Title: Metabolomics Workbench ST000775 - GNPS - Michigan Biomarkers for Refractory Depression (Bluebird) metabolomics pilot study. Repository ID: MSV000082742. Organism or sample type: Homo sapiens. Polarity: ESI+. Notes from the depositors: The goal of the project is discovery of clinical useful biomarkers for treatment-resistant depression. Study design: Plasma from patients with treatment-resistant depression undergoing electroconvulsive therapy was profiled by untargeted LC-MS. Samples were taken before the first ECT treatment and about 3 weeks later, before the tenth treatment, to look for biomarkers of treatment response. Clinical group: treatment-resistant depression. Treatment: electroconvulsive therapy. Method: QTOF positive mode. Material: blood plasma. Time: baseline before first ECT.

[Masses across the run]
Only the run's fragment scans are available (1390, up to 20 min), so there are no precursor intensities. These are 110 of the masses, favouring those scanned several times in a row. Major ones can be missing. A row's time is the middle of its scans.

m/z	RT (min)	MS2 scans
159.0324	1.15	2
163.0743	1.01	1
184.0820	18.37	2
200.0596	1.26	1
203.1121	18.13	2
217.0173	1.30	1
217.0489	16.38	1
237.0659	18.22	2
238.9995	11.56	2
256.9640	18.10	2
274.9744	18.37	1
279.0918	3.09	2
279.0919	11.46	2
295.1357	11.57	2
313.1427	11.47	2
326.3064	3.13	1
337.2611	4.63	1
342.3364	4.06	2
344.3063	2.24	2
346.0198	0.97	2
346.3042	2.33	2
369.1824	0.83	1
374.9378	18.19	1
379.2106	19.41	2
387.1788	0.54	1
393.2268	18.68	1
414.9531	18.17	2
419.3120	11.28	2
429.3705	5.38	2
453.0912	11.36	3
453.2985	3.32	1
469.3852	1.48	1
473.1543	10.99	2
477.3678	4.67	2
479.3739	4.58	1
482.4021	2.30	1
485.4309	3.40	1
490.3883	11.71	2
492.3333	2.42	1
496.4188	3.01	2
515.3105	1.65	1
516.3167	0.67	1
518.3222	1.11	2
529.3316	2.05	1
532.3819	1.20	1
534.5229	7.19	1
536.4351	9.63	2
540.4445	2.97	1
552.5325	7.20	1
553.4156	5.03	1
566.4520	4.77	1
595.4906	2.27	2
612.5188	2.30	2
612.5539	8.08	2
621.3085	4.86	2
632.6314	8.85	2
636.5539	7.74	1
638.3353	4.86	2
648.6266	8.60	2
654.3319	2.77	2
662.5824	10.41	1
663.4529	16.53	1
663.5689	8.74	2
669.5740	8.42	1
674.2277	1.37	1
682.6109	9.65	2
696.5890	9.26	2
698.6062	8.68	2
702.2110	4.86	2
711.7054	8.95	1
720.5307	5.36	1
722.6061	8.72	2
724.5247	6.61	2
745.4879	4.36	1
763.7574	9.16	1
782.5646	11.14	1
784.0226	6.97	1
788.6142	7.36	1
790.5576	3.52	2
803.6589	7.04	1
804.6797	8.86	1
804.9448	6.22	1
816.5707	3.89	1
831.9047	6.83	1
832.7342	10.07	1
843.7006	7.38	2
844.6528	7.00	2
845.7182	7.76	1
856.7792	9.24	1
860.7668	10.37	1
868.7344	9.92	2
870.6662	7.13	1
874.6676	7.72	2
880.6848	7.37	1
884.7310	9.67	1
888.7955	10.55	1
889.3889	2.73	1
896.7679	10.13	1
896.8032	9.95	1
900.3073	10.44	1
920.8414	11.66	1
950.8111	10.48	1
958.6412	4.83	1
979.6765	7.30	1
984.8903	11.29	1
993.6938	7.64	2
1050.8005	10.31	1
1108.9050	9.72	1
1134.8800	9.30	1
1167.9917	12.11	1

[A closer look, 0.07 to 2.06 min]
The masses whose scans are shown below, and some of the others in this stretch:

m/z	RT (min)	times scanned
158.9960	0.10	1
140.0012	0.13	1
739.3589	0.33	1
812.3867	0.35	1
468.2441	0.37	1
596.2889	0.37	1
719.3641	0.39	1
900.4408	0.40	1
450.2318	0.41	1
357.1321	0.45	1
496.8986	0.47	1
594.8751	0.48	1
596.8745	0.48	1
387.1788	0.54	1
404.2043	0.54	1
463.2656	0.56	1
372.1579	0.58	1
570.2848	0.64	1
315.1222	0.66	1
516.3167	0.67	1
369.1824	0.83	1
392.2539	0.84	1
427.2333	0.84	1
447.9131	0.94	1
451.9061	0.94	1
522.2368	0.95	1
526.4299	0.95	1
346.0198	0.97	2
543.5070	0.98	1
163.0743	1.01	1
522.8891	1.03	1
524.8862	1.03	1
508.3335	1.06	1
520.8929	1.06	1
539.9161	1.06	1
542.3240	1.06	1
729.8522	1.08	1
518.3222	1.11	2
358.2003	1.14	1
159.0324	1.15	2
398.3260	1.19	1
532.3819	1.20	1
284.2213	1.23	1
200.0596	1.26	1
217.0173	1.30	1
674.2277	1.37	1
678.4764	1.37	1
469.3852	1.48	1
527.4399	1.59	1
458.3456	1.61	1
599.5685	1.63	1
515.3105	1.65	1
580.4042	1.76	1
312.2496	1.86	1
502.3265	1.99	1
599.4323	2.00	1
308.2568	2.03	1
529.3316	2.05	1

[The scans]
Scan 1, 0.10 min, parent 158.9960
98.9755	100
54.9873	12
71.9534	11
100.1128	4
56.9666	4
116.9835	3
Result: Likely inorganic or metal-containing ion.

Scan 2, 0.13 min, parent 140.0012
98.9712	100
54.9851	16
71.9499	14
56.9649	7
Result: Likely inorganic or metal-containing ion.

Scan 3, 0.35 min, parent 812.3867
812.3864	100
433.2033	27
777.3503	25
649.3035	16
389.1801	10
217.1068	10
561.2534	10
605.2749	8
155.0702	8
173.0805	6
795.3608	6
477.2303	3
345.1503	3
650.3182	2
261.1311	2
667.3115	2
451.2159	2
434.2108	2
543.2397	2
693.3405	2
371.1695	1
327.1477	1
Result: Likely formula C36H58O19 ([M+NH4]+, ion C36H62NO19+).
Annotated peaks:
  155.0702 = C8H11O3+
  173.0805 = C8H13O4+
  217.1068 = C10H17O5+
  345.1503 = C23H21O3+
  371.1695 = C18H27O8+
  389.1801 = C18H29O9+
  433.2033 = C27H29O5+
  434.2108 = C30H28NO2+
  451.2159 = C20H35O11+
  561.2534 = C26H41O13+
  649.3035 = C30H49O15+ (loss of C6H13NO4)
  650.3182 = C33H48NO12+
  777.3503 = C36H57O18+ (loss of H2O + NH3)
  795.3608 = C36H59O19+ (loss of NH3)
  812.3864 = C36H62NO19+ (precursor)
Ranked candidates for C36H58O19 [M+NH4]+:
  22% O=C(O)CCCCC(=O)OCCOCCOC(=O)CCCCC(=O)OCCOCCOC(=O)CCCCC(=O)OCCOCCOC(=O)CCCCC(=O)O (in silico)
  78% not listed

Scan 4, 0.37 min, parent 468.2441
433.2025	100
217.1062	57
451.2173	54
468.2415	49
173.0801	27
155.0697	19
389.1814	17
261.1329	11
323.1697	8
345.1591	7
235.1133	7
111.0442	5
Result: Likely formula C20H34O11 ([M+NH4]+, ion C20H38NO11+). Likely class: Carboxylic acids and derivatives.
Annotated peaks:
  111.0442 = C6H7O2+
  155.0697 = C8H11O3+
  173.0801 = C8H13O4+
  217.1062 = C10H17O5+
  235.1133 = C17H15O+
  261.1329 = C12H21O6+
  323.1697 = C14H27O8+ (loss of C6H11NO3)
  389.1814 = C18H29O9+
  451.2173 = C20H35O11+ (loss of NH3)
  468.2415 = C20H38NO11+ (precursor)
Ranked candidates for C20H34O11 [M+NH4]+:
  11% O=C(O)CCCCC(=O)OCCOCCOC(=O)CCCCC(=O)OCCOCCO (in silico)
  89% not listed

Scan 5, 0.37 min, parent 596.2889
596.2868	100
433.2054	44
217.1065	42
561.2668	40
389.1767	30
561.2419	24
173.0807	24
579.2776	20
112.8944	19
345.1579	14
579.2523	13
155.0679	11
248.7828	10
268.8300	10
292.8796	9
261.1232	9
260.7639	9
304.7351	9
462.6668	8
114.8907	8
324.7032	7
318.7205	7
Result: Candidate ion formulas, none certain: C34H41F3N3OS+, score 0.28. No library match.

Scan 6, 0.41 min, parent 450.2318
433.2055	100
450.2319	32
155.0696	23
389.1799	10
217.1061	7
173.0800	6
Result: Likely 1,4,7,14,17,20-hexaoxacyclohexacosane-8,13,21,26-tetrone, O=C1CCCCC(=O)OCCOCCOC(=O)CCCCC(=O)OCCOCCO1 (C20H32O10, [M+NH4]+). Likely class: Carboxylic acids and derivatives.
Annotated peaks:
  155.0696 = C8H11O3+
  173.0800 = C8H13O4+
  217.1061 = C10H17O5+
  389.1799 = C18H29O9+ (loss of C2H7NO)
  433.2055 = C20H33O10+ (loss of NH3)
  450.2319 = C20H36NO10+ (precursor)
Ranked candidates for C20H32O10 [M+NH4]+:
  74% 1,4,7,14,17,20-hexaoxacyclohexacosane-8,13,21,26-tetrone, O=C1CCCCC(=O)OCCOCCOC(=O)CCCCC(=O)OCCOCCO1
  26% not listed

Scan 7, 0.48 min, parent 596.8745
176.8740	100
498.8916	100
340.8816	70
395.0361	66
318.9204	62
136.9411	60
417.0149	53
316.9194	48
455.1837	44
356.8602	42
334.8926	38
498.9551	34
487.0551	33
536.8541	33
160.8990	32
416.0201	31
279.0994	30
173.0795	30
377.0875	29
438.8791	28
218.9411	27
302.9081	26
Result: Likely inorganic or metal-containing ion. This scan alone may not settle the call.

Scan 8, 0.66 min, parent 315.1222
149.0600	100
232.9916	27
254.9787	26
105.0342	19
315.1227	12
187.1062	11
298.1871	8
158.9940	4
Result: Candidate ion formulas, none certain: C18H19O5+, score 0.34. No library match.

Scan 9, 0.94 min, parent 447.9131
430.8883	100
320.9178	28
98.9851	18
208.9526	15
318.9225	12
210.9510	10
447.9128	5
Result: Likely inorganic or metal-containing ion.

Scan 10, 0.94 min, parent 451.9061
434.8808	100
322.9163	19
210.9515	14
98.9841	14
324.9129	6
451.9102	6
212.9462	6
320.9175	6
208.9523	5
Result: Likely inorganic or metal-containing ion.

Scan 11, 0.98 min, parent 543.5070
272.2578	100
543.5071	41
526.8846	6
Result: Ion formula probably C32H67N2O4+.
Annotated peaks:
  272.2578 = C16H34NO2+
  543.5071 = C32H67N2O4+ (precursor)

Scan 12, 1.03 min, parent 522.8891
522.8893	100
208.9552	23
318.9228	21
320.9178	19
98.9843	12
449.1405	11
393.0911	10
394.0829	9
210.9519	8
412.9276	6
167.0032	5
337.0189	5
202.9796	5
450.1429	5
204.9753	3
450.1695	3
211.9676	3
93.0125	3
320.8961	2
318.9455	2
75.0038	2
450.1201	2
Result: Likely inorganic or metal-containing ion.

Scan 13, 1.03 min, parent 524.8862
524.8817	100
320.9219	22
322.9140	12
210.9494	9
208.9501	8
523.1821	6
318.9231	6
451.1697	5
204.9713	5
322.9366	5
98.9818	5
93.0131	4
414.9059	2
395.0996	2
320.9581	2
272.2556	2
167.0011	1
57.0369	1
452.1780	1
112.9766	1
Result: Likely inorganic or metal-containing ion.

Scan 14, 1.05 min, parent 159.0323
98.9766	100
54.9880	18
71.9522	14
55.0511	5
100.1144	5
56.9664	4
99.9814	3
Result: Likely inorganic or metal-containing ion.

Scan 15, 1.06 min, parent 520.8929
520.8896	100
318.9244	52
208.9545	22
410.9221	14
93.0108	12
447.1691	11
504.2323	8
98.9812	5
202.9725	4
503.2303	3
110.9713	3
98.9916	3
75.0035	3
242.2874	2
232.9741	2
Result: Likely inorganic or metal-containing ion.

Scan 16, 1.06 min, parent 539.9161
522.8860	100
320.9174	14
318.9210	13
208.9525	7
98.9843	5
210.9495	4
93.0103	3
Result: Likely inorganic or metal-containing ion.

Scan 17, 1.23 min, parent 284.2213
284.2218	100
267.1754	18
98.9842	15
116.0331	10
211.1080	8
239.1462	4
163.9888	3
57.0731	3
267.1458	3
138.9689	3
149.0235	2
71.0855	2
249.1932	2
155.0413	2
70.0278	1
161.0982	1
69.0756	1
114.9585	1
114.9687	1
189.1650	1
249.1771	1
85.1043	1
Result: Small ions: 71.0855 C5H11+, 70.0278 C3H4NO+. No confident formula. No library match.

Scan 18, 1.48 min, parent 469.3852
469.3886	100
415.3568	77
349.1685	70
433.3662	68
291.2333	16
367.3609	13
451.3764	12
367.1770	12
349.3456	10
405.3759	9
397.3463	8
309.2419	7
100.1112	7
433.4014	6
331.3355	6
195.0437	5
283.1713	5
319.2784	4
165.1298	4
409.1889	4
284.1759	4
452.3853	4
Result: Likely formula C28H52O5 ([M+H]+, ion C28H53O5+).
Annotated peaks:
  309.2419 = C19H33O3+ (loss of C9H20O2)
  331.3355 = C24H43+ (loss of C4H10O5)
  349.3456 = C24H45O+ (loss of C4H8O4)
  397.3463 = C28H45O+
  405.3759 = C27H49O2+ (loss of CH2O2 + H2O)
  415.3568 = C28H47O2+ (loss of 3 H2O)
  433.3662 = C28H49O3+ (loss of 2 H2O)
  451.3764 = C28H51O4+ (loss of H2O)
  469.3886 = C28H53O5+ (precursor)

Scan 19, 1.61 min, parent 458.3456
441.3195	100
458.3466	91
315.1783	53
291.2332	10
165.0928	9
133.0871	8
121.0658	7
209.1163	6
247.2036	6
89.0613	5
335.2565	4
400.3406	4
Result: Ion formula probably C25H48NO6+. The call may need more than this one scan.
Annotated peaks:
  121.0658 = C8H9O+
  209.1163 = C12H17O3+
  441.3195 = C25H45O6+ (loss of NH3)
  458.3466 = C25H48NO6+ (precursor)
Ranked candidates for C25H44O6 [M+NH4]+:
  17% CCCCCCCCCc1ccc(OCCOCCOCCOCCOCCO)cc1
  83% not listed

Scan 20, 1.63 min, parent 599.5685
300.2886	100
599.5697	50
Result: Ion formula probably C36H75N2O4+.
Annotated peaks:
  300.2886 = C18H38NO2+
  599.5697 = C36H75N2O4+ (precursor)

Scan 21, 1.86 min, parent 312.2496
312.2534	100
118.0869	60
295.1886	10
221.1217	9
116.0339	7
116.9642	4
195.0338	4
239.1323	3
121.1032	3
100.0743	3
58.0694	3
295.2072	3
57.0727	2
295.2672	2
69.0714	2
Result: Small ions: 118.0869 C5H12NO2+. No confident formula. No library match.

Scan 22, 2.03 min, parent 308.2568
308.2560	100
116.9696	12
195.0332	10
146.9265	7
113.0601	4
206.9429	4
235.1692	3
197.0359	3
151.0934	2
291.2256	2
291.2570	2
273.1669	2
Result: Ion formula probably C17H35NNaO2+. This ion alone may not settle the call.

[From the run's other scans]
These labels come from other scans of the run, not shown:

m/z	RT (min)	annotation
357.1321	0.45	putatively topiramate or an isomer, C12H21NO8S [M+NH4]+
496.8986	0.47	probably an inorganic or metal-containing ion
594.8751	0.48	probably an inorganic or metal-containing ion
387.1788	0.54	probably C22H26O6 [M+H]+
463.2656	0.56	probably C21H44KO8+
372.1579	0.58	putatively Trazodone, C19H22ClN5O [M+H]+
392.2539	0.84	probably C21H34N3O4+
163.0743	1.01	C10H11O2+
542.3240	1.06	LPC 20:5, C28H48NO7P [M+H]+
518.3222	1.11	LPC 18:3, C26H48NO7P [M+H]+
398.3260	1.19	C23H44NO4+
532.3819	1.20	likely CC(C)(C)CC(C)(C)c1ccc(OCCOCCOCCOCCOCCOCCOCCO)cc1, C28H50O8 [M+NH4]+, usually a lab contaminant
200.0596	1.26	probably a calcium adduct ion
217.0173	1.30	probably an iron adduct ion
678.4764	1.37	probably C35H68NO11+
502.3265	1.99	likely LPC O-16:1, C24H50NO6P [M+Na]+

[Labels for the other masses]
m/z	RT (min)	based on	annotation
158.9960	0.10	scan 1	probably an inorganic or metal-containing ion
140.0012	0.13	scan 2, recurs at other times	probably an inorganic or metal-containing ion (perhaps background, or a peak's tail)
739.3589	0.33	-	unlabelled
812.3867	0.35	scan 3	probably C36H58O19 [M+NH4]+
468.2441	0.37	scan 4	probably C20H34O11 [M+NH4]+
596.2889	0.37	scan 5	unlabelled
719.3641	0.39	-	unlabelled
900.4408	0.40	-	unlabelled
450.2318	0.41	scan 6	likely 1,4,7,14,17,20-hexaoxacyclohexacosane-8,13,21,26-tetrone, C20H32O10 [M+NH4]+, usually a lab contaminant
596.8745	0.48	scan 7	probably an inorganic or metal-containing ion
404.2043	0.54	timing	probably [M+NH4]+ of the molecule that gives 387.1788 (C22H26O6)
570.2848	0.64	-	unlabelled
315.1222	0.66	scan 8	unlabelled
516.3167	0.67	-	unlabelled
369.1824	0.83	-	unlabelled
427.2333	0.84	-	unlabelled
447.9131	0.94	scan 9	probably an inorganic or metal-containing ion
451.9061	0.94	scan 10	probably an inorganic or metal-containing ion
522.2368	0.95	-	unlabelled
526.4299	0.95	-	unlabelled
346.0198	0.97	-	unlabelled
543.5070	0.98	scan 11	tentatively C32H67N2O4+
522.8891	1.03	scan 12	probably an inorganic or metal-containing ion
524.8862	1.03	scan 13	probably an inorganic or metal-containing ion
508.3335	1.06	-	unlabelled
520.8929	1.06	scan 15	probably an inorganic or metal-containing ion
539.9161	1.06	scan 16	probably an inorganic or metal-containing ion
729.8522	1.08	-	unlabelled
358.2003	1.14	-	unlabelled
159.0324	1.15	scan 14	probably an inorganic or metal-containing ion
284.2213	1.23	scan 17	unlabelled
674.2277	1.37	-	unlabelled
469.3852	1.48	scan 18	probably C28H52O5 [M+H]+
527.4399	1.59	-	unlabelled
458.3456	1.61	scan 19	tentatively C25H48NO6+
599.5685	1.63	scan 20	tentatively C36H75N2O4+
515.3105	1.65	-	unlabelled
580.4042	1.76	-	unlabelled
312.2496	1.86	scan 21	unlabelled
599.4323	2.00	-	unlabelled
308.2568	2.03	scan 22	tentatively C17H35NNaO2+
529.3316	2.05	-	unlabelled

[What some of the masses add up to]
- At 0.54 min, 2 masses probably come from one molecule, C22H26O6: 387.1788 [M+H]+ and 404.2043 [M+NH4]+.